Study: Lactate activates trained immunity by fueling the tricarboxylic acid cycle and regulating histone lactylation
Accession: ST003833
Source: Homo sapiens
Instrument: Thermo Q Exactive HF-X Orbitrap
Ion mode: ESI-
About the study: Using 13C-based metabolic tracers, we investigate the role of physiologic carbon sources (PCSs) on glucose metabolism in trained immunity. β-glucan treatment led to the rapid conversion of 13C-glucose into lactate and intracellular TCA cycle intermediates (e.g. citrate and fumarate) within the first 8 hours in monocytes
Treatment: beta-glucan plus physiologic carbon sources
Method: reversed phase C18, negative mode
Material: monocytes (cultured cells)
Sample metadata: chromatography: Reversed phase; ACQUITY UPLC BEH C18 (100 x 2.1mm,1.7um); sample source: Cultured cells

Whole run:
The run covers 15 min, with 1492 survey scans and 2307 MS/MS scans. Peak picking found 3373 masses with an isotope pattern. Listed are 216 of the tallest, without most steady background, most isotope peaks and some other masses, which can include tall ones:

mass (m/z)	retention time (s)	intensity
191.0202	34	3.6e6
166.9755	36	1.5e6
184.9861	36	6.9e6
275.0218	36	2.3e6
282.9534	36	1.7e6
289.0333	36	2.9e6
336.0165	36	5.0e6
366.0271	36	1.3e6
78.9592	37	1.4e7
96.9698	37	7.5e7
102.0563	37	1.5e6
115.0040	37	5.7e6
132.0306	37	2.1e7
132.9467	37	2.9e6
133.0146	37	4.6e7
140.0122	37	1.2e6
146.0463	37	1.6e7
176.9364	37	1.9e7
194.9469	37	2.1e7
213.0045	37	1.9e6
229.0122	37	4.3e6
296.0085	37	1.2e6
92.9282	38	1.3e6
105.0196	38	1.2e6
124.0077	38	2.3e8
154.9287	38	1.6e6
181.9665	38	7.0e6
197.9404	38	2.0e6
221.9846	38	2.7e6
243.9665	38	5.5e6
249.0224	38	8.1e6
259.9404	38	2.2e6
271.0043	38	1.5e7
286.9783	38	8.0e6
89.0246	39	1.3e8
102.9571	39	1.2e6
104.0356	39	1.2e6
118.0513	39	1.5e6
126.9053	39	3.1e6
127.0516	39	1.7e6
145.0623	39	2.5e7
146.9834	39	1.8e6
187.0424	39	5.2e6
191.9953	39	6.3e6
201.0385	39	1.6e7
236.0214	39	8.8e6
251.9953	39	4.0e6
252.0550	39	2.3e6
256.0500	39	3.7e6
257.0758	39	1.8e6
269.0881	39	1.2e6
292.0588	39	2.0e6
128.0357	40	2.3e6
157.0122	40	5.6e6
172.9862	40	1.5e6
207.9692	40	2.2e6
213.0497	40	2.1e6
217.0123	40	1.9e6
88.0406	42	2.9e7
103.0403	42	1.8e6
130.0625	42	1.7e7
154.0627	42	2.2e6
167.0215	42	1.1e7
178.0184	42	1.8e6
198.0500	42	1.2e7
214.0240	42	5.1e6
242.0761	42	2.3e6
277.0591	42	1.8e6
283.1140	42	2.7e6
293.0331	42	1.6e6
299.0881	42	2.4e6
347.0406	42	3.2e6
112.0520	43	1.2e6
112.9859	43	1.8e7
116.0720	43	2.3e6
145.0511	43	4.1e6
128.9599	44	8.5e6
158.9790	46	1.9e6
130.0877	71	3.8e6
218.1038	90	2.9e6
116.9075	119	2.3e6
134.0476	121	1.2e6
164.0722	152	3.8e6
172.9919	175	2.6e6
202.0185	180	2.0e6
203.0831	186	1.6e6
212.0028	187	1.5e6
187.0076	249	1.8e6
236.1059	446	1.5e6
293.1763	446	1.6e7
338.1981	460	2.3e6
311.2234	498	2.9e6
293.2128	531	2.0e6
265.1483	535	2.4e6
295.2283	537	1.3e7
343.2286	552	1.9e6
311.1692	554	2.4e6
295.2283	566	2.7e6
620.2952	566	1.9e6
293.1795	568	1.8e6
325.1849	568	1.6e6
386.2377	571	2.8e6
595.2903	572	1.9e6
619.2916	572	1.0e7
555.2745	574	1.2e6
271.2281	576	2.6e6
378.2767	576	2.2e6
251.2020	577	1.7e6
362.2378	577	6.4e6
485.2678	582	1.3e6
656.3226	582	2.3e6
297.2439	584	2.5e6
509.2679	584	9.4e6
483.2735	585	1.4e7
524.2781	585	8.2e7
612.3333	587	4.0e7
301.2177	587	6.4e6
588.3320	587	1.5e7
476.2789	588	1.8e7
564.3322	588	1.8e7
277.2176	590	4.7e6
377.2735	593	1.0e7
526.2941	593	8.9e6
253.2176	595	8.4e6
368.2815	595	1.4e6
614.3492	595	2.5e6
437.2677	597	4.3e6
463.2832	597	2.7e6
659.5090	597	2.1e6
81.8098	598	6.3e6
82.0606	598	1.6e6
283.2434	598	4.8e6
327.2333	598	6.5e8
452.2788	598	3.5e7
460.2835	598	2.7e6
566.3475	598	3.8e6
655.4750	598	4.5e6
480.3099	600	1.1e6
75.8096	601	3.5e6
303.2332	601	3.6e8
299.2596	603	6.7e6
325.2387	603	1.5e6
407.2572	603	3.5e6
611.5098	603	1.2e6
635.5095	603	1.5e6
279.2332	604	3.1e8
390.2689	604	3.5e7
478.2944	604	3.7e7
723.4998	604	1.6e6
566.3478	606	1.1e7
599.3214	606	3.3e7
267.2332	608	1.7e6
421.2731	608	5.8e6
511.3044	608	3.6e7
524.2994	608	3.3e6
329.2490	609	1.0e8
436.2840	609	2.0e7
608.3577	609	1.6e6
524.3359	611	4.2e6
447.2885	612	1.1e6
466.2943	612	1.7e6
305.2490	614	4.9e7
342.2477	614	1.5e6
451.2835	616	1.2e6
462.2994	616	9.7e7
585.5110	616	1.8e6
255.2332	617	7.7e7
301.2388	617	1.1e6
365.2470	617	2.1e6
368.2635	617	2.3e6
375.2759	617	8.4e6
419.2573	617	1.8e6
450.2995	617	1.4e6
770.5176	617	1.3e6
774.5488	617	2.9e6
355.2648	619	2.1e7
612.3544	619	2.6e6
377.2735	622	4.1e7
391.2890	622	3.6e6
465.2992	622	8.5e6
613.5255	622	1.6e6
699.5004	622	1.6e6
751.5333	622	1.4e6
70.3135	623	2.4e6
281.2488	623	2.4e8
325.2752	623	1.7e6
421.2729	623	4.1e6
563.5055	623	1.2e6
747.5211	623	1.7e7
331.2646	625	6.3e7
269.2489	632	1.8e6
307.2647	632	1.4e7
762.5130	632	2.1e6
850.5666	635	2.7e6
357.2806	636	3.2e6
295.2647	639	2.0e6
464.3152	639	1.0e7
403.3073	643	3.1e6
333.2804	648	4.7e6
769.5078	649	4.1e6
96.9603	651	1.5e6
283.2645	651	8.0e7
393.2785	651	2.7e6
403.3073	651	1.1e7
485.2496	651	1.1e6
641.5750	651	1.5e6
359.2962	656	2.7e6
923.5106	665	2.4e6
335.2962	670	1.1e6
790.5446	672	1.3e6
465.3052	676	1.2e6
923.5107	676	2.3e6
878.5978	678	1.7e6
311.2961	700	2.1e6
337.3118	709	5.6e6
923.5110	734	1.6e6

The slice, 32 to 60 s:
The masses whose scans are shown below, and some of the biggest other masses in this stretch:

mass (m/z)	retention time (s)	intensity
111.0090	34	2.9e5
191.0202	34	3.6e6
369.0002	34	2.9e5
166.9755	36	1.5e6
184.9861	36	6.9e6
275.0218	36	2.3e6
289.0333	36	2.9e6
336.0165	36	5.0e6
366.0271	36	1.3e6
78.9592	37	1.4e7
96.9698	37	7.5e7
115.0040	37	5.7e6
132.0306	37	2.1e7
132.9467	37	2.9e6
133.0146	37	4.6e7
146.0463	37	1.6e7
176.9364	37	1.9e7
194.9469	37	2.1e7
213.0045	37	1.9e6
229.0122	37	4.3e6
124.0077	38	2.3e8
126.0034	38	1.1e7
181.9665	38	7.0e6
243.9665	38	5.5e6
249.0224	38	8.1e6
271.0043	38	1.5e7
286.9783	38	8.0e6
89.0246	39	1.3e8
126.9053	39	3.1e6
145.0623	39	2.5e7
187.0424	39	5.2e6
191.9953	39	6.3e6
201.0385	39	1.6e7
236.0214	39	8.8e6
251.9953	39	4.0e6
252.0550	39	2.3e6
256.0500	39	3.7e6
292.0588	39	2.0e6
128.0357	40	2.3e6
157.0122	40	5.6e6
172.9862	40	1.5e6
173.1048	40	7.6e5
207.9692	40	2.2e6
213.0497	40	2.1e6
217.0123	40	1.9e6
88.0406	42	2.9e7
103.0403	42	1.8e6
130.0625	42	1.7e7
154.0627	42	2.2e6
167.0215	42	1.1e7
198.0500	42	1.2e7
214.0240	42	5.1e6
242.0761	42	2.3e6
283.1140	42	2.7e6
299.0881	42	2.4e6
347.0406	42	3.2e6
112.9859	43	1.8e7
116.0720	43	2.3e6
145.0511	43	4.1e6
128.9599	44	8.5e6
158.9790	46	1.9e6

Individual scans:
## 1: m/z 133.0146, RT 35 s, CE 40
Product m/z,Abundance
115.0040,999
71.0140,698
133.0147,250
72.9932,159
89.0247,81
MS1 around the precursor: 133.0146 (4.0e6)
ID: The ion is C4H5O5-. This scan alone may not settle the call.
Fragment ions:
  m/z 71.0140 C3H3O2- loss of CH2O3
  m/z 72.9932 C2HO3- loss of C2H4O2
  m/z 89.0247 C3H5O3- loss of CO2
  m/z 115.0040 C4H3O4- loss of H2O
  m/z 133.0147 C4H5O5- precursor

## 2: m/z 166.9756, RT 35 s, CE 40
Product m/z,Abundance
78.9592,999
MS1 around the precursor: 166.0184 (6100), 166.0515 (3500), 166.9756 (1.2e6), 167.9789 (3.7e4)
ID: [M-H-H2O]- of C3H7O7P; best candidate, uncertain: 3-phosphoglyceric acid, O=C(O)C(O)COP(=O)(O)O. Another ion of the same compound would help confirm this.
Fragment ions:
  m/z 78.9592 O3P- loss of C3H4O3

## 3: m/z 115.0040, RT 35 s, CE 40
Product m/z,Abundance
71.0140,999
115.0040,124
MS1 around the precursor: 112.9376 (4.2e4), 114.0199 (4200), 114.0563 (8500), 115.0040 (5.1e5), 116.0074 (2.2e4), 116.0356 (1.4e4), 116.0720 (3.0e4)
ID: Appears at about the same time as scan 1, whose fragments include this mass, so it may be a piece formed before the scan. Going by this scan only: Likely formula C4H4O4 ([M-H]-, ion C4H3O4-). This scan alone may not settle the call.
Fragment ions:
  m/z 71.0140 C3H3O2- loss of CO2
  m/z 115.0040 C4H3O4- precursor
Possible structures for C4H4O4 [M-H]- (probability):
  Fumaric acid, O=C(O)C=CC(=O)O: 0.35
  2-methyl-3-oxooxirane-2-carboxylic acid, CC1(C(=O)O)OC1=O: 0.07
  3-hydroxy-4-oxobut-2-enoic acid, O=CC(O)=CC(=O)O: 0.06
  not listed: 0.52

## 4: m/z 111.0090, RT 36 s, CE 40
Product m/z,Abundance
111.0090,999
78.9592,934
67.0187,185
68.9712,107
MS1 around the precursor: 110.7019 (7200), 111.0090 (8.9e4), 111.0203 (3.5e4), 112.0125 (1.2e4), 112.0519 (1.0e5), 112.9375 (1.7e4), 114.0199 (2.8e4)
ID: Likely formula C5H4O3 ([M-H]-, ion C5H3O3-).

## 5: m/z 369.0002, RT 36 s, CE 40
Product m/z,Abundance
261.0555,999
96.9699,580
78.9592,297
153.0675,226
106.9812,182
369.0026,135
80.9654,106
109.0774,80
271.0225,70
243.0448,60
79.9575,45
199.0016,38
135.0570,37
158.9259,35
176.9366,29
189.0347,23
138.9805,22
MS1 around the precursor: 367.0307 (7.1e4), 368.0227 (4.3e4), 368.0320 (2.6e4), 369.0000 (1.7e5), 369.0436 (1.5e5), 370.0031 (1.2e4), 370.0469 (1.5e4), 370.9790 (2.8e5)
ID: Likely formula C7H16O13P2 ([M-H]-, ion C7H15O13P2-).

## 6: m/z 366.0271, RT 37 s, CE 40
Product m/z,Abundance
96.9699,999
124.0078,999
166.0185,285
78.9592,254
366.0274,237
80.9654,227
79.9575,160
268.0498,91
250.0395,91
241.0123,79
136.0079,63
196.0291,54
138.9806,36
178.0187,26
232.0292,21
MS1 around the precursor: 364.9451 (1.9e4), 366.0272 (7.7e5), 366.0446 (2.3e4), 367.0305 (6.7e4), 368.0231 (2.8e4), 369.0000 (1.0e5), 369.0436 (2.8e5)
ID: Likely formula C8H18NO11PS ([M-H]-, ion C8H17NO11PS-).
Fragment ions:
  m/z 78.9592 O3P-
  m/z 80.9654 HO3S-
  m/z 96.9699 H2O4P-
  m/z 124.0078 C2H6NO3S-
  m/z 136.0079 C3H6NO3S-
  m/z 166.0185 C4H8NO4S-
  m/z 196.0291 C5H10NO5S- loss of C3H7O6P
  m/z 241.0123 C6H10O8P- loss of C2H7NO3S
  m/z 268.0498 C8H14NO7S- loss of H3PO4
  m/z 366.0274 C8H17NO11PS- precursor
Possible structures for C8H18NO11PS [M-H]- (probability):
  O=C(CNCCS(=O)(=O)O)C(O)C(O)C(O)COP(=O)(O)O (in silico): 0.06
  O=P(O)(O)OCC1OC(O)C(NCCS(=O)(=O)O)C(O)C1O (in silico): 0.05
  O=P(O)(O)OCC1OC(O)(CNCCS(=O)(=O)O)C(O)C1O (in silico): 0.04
  not listed: 0.85

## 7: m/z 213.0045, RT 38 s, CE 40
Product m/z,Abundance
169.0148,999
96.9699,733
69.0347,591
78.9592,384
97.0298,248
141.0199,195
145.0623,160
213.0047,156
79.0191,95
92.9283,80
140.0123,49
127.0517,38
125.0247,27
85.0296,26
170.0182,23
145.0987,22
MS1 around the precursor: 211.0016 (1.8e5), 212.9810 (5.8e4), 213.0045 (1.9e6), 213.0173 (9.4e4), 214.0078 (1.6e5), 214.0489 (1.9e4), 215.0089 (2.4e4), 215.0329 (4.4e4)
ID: Likely formula C8H6O7 ([M-H]-, ion C8H5O7-).

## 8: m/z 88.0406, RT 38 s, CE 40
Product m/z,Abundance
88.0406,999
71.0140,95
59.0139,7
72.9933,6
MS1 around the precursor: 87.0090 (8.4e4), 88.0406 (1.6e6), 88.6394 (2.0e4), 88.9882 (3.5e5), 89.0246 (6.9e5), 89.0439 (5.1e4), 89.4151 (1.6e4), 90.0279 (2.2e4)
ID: Likely formula C3H7NO2 ([M-H]-, ion C3H6NO2-).
Fragment ions:
  m/z 59.0139 C2H3O2- loss of CH3N
  m/z 71.0140 C3H3O2- loss of NH3
  m/z 88.0406 C3H6NO2- precursor
Possible structures for C3H7NO2 [M-H]- (probability):
  Alanine, CC(N)C(=O)O: 0.21
  beta-Alanine, NCCC(=O)O: 0.07
  not listed: 0.72

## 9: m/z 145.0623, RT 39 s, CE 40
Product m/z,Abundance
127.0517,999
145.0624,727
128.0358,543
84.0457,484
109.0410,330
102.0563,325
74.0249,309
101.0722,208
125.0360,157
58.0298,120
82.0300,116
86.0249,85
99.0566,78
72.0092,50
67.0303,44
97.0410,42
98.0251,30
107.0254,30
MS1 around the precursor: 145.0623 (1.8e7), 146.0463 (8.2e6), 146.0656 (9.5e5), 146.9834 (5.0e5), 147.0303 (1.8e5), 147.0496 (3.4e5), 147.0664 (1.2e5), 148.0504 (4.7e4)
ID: C5H10N2O3, seen as [M-H]-. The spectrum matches Glutamine, NC(=O)CCC(N)C(=O)O (MSI level 2). Ambiguous: Ala-gly (CC(N)C(=O)NCC(=O)O) fits too. (Organic acids and derivatives > Carboxylic acids and derivatives).
Fragment ions:
  m/z 58.0298 C2H4NO- loss of C3H5NO2
  m/z 67.0303 C3H3N2- loss of C2H6O3
  m/z 72.0092 C2H2NO2- loss of C3H7NO
  m/z 74.0249 C2H4NO2- loss of C3H5NO
  m/z 82.0300 C4H4NO- loss of CH5NO2
  m/z 84.0457 C4H6NO- loss of CH3NO2
  m/z 86.0249 C3H4NO2- loss of C2H5NO
  m/z 97.0410 C4H5N2O- loss of CH4O2
  m/z 98.0251 C4H4NO2- loss of CH5NO
  m/z 99.0566 C4H7N2O- loss of CH2O2
  m/z 101.0722 C4H9N2O- loss of CO2
  m/z 102.0563 C4H8NO2- loss of HNCO
  m/z 109.0410 C5H5N2O- loss of 2 H2O
  m/z 127.0517 C5H7N2O2- loss of H2O
  m/z 128.0358 C5H6NO3- loss of NH3
  m/z 145.0624 C5H9N2O3- precursor

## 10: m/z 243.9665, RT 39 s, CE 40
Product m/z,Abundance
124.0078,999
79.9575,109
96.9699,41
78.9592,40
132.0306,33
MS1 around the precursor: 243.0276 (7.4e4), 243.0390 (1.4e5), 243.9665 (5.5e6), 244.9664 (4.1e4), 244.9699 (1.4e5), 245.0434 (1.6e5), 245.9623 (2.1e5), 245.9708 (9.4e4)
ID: Tentative formulas, best first: C9H7ClNOS2- 0.15.

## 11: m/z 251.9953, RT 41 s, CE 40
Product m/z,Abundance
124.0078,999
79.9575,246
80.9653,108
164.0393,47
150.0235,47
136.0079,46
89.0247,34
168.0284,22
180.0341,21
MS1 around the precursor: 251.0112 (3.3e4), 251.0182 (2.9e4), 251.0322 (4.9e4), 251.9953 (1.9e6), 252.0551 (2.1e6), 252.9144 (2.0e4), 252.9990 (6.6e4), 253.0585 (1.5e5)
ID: Tentative formulas, best first: C5H8N3O5P2- 0.61. The first would be C5H9N3O5P2 as [M-H]-. The spectrum may be mixed.

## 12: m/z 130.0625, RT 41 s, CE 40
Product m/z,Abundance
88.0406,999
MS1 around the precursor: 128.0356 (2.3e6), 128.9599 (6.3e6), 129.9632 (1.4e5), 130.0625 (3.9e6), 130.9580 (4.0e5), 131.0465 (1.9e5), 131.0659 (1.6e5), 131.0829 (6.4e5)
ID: Likely formula C4H9N3O2 ([M-H]-, ion C4H8N3O2-). Likely class: Carboxylic acids and derivatives.
Fragment ions:
  m/z 88.0406 C3H6NO2- loss of CH2N2
Possible structures for C4H9N3O2 [M-H]- (probability):
  Creatine, CN(CC(=O)O)C(=N)N: 0.27
  2-carbamimidamidopropanoic acid, CC(NC(=N)N)C(=O)O: 0.13
  not listed: 0.60

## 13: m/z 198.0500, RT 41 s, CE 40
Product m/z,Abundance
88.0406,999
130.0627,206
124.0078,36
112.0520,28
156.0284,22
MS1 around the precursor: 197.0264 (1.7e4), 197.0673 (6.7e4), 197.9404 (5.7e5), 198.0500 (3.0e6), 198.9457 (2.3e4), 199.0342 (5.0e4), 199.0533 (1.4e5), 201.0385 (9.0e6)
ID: Comes out with scan 12, and together they fit one molecule, C4H9N3O2, as [M-H]- there and [M-H+HCOONa]- here. The ion is then C5H9N3NaO4-.
Fragment ions:
  m/z 88.0406 C3H6NO2- loss of C2H3N2NaO2
  m/z 130.0627 C4H8N3O2- loss of CHNaO2

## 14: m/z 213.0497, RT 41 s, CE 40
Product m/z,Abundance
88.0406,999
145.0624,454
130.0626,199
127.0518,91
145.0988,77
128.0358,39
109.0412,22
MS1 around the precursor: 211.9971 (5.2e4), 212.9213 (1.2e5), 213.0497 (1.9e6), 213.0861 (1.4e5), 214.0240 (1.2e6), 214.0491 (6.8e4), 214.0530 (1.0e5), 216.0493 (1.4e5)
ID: Appears at about the same time as scan 9, and together they fit one molecule, C5H10N2O3, as [M-H]- there and [M-H+HCOONa]- here. Likely Glutamine, NC(=O)CCC(N)C(=O)O (C5H10N2O3, [M-H+HCOONa]-). Likely class: Carboxylic acids and derivatives. Another ion of the same compound would help confirm this.
Fragment ions:
  m/z 88.0406 C3H6NO2- loss of C3H4NNaO3
  m/z 127.0518 C5H7N2O2- (piece *C(=O)C(N)CCC(N)=O)
  m/z 145.0624 C5H9N2O3- loss of CHNaO2

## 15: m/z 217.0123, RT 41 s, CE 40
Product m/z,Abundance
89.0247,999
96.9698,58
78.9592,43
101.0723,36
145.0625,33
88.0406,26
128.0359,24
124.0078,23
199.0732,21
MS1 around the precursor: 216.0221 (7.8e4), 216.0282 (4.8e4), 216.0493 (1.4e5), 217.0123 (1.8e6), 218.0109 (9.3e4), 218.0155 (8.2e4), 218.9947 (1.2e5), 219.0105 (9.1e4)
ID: Tentative formulas, best first: C4H10O8P- 0.83. The first would be C4H11O8P as [M-H]-. Assuming C4H10O8P-: assigned ions: 96.9698 H2O4P-, 89.0247 C3H5O3-, 78.9592 O3P-.

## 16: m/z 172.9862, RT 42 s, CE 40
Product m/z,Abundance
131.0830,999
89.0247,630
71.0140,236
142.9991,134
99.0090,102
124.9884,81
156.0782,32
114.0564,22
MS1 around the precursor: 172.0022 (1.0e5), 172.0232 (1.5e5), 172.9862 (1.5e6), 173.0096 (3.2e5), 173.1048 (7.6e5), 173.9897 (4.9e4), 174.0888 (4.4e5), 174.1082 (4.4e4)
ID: Ion formula probably C2H6O7P-. Another ion of the same compound would help confirm this. Some main peaks are unassigned, so the spectrum may be mixed.

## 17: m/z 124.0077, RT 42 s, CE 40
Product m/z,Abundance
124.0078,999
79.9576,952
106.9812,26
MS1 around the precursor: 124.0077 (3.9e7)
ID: Likely inorganic or metal-containing ion.

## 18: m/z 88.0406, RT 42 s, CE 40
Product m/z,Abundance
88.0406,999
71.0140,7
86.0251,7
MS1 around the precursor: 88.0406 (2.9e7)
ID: Appears at about the same time as scan 12, whose fragments include this mass, so it may be a piece formed before the scan. From this scan alone: Likely formula C3H7NO2 ([M-H]-, ion C3H6NO2-).
Fragment ions:
  m/z 71.0140 C3H3O2- loss of NH3
  m/z 88.0406 C3H6NO2- precursor
Possible structures for C3H7NO2 [M-H]- (probability):
  Alanine, CC(N)C(=O)O: 0.09
  Lactamide, CC(O)C(N)=O: 0.08
  not listed: 0.83

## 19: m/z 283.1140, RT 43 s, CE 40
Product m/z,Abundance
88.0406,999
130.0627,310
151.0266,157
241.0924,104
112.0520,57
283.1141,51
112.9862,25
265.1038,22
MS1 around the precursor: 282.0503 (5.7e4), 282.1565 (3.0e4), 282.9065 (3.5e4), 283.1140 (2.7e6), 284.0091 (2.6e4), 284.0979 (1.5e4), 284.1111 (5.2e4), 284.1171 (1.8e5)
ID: Appears at about the same time as scan 12, and together they fit one molecule, C4H9N3O2, as [M-H]- there and [2M+Na-2H]- here. Without that clue: Tentative formulas, best first: C9H19N2O8- 0.19.

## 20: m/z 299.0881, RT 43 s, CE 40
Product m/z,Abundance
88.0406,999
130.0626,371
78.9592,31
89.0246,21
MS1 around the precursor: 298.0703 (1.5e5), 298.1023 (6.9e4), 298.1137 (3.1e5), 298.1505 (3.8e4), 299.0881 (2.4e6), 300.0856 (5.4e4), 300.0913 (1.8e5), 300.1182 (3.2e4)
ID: Tentative formulas, best first: C12H15N2O7- 0.59. The first would be C12H16N2O7 as [M-H]-.

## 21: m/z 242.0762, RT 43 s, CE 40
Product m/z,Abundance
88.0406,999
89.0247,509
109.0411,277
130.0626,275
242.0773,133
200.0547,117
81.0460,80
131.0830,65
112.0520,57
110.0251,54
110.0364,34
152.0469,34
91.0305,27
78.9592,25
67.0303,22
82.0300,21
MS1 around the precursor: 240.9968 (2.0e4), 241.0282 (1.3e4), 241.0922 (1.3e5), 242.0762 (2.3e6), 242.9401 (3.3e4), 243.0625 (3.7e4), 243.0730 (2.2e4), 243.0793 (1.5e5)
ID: Unassigned.

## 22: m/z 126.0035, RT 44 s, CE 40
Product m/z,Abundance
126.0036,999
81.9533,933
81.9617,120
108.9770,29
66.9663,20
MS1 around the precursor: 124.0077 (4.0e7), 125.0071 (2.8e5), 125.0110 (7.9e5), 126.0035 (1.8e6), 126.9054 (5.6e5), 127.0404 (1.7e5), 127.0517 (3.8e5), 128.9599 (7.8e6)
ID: Likely inorganic or metal-containing ion.

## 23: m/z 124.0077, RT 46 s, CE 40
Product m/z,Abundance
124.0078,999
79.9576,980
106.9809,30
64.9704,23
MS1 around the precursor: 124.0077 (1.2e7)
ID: Likely inorganic or metal-containing ion.

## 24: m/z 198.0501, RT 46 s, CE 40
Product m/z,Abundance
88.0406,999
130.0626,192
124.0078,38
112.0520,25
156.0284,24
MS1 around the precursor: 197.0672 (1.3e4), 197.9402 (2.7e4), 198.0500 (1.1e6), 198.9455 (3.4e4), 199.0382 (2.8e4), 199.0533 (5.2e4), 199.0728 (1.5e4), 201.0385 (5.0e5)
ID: Comes out with scan 12, and the two masses fit one molecule, C4H9N3O2, as [M-H]- there and [M-H+HCOONa]- here. So this ion is probably C5H9N3NaO4-.
Fragment ions:
  m/z 88.0406 C3H6NO2- loss of C2H3N2NaO2
  m/z 130.0626 C4H8N3O2- loss of CHNaO2

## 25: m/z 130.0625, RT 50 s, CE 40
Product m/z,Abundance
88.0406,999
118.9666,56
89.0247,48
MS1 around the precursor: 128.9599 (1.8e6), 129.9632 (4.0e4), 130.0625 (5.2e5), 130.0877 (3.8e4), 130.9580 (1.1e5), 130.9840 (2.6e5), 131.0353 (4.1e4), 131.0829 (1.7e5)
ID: Likely formula C4H9N3O2 ([M-H]-, ion C4H8N3O2-).
Fragment ions:
  m/z 88.0406 C3H6NO2- loss of CH2N2
Possible structures for C4H9N3O2 [M-H]- (probability):
  Creatine, CN(CC(=O)O)C(=N)N: 0.14
  not listed: 0.86

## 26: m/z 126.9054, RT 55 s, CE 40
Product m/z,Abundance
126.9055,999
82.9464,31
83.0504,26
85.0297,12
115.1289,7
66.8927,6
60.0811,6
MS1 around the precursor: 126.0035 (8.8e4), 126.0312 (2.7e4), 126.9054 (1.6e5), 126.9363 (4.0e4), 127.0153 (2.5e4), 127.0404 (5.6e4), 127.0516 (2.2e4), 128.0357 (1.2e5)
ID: Unassigned.

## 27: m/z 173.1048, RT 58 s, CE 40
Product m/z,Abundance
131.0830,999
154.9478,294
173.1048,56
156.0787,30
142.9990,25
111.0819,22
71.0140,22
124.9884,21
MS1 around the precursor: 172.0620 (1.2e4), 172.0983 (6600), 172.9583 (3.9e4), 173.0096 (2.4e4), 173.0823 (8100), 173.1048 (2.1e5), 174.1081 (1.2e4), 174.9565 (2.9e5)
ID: Likely Arginine, NC(N)=NCCCC(N)C(=O)O (C6H14N4O2, [M-H]-). Likely class: Carboxylic acids and derivatives. This scan alone may not settle the call.
Fragment ions:
  m/z 131.0830 C5H11N2O2- loss of CH2N2
  m/z 173.1048 C6H13N4O2- precursor
Possible structures for C6H14N4O2 [M-H]- (probability):
  Arginine, NC(N)=NCCCC(N)C(=O)O: 0.86
  not listed: 0.14

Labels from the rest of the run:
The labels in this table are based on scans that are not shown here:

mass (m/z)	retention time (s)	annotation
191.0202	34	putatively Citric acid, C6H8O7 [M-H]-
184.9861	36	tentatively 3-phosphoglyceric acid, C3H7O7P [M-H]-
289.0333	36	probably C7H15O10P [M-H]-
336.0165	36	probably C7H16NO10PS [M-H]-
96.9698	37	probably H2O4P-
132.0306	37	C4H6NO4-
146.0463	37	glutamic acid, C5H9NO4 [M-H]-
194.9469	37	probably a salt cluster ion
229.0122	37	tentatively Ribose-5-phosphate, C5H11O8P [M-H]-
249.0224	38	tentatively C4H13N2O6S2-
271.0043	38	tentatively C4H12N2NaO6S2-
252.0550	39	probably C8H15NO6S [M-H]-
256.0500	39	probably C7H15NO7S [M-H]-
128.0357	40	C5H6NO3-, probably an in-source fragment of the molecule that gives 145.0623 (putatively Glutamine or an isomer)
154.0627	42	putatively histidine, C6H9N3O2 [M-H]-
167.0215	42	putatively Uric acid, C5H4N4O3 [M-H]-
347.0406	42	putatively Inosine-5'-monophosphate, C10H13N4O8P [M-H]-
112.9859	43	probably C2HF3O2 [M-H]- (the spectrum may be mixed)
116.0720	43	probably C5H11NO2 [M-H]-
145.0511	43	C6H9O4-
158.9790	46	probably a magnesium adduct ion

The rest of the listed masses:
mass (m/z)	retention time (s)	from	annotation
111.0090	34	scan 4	probably C5H4O3 [M-H]-
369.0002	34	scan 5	probably C7H16O13P2 [M-H]-
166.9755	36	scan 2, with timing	probably [M-H-H2O]- of the molecule that gives 184.9861 (tentatively 3-phosphoglyceric acid)
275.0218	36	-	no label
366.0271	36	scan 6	probably C8H18NO11PS [M-H]-
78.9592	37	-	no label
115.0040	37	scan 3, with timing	C4H3O4-, probably an in-source fragment of the molecule that gives 133.0146 (C4H5O5-)
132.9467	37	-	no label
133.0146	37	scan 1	probably C4H5O5-
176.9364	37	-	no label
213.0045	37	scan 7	probably C8H6O7 [M-H]-
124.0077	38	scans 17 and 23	probably an inorganic or metal-containing ion
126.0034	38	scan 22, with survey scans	probably an isotope peak of 124.0077
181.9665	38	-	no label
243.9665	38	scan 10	no label
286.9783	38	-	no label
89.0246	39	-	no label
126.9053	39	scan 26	no label
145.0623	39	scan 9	putatively Glutamine or an isomer, C5H10N2O3 [M-H]-
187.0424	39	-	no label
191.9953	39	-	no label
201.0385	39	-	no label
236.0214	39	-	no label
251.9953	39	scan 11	no label
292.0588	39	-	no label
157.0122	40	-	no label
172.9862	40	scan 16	tentatively C2H6O7P- (the spectrum may be mixed)
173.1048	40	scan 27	likely Arginine, C6H14N4O2 [M-H]-
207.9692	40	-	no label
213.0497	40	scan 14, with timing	probably [M-H+HCOONa]- of the molecule that gives 145.0623 (putatively Glutamine or an isomer)
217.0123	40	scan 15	no label
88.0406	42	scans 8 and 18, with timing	C3H6NO2-, probably an in-source fragment of the molecule that gives 130.0625 (C4H9N3O2)
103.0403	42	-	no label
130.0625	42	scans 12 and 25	probably C4H9N3O2 [M-H]-
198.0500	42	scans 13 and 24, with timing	probably [M-H+HCOONa]- of the molecule that gives 130.0625 (C4H9N3O2)
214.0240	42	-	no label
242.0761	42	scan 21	no label
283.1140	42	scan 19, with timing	probably [2M+Na-2H]- of the molecule that gives 130.0625 (C4H9N3O2)
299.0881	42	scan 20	no label
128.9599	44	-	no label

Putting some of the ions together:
- At 36 s, 2 masses probably come from one molecule, tentatively 3-phosphoglyceric acid (C3H7O7P): 184.9861 [M-H]- and 166.9755 [M-H-H2O]-.
- At 39 s, 3 masses probably come from one molecule, putatively Glutamine or an isomer (C5H10N2O3): 145.0623 [M-H]-, 213.0497 [M-H+HCOONa]- and 128.0357 fragment.
- At 42 s, 4 masses probably come from one molecule, C4H9N3O2: 130.0625 [M-H]-, 198.0500 [M-H+HCOONa]-, 283.1140 [2M+Na-2H]- and 88.0406 fragment.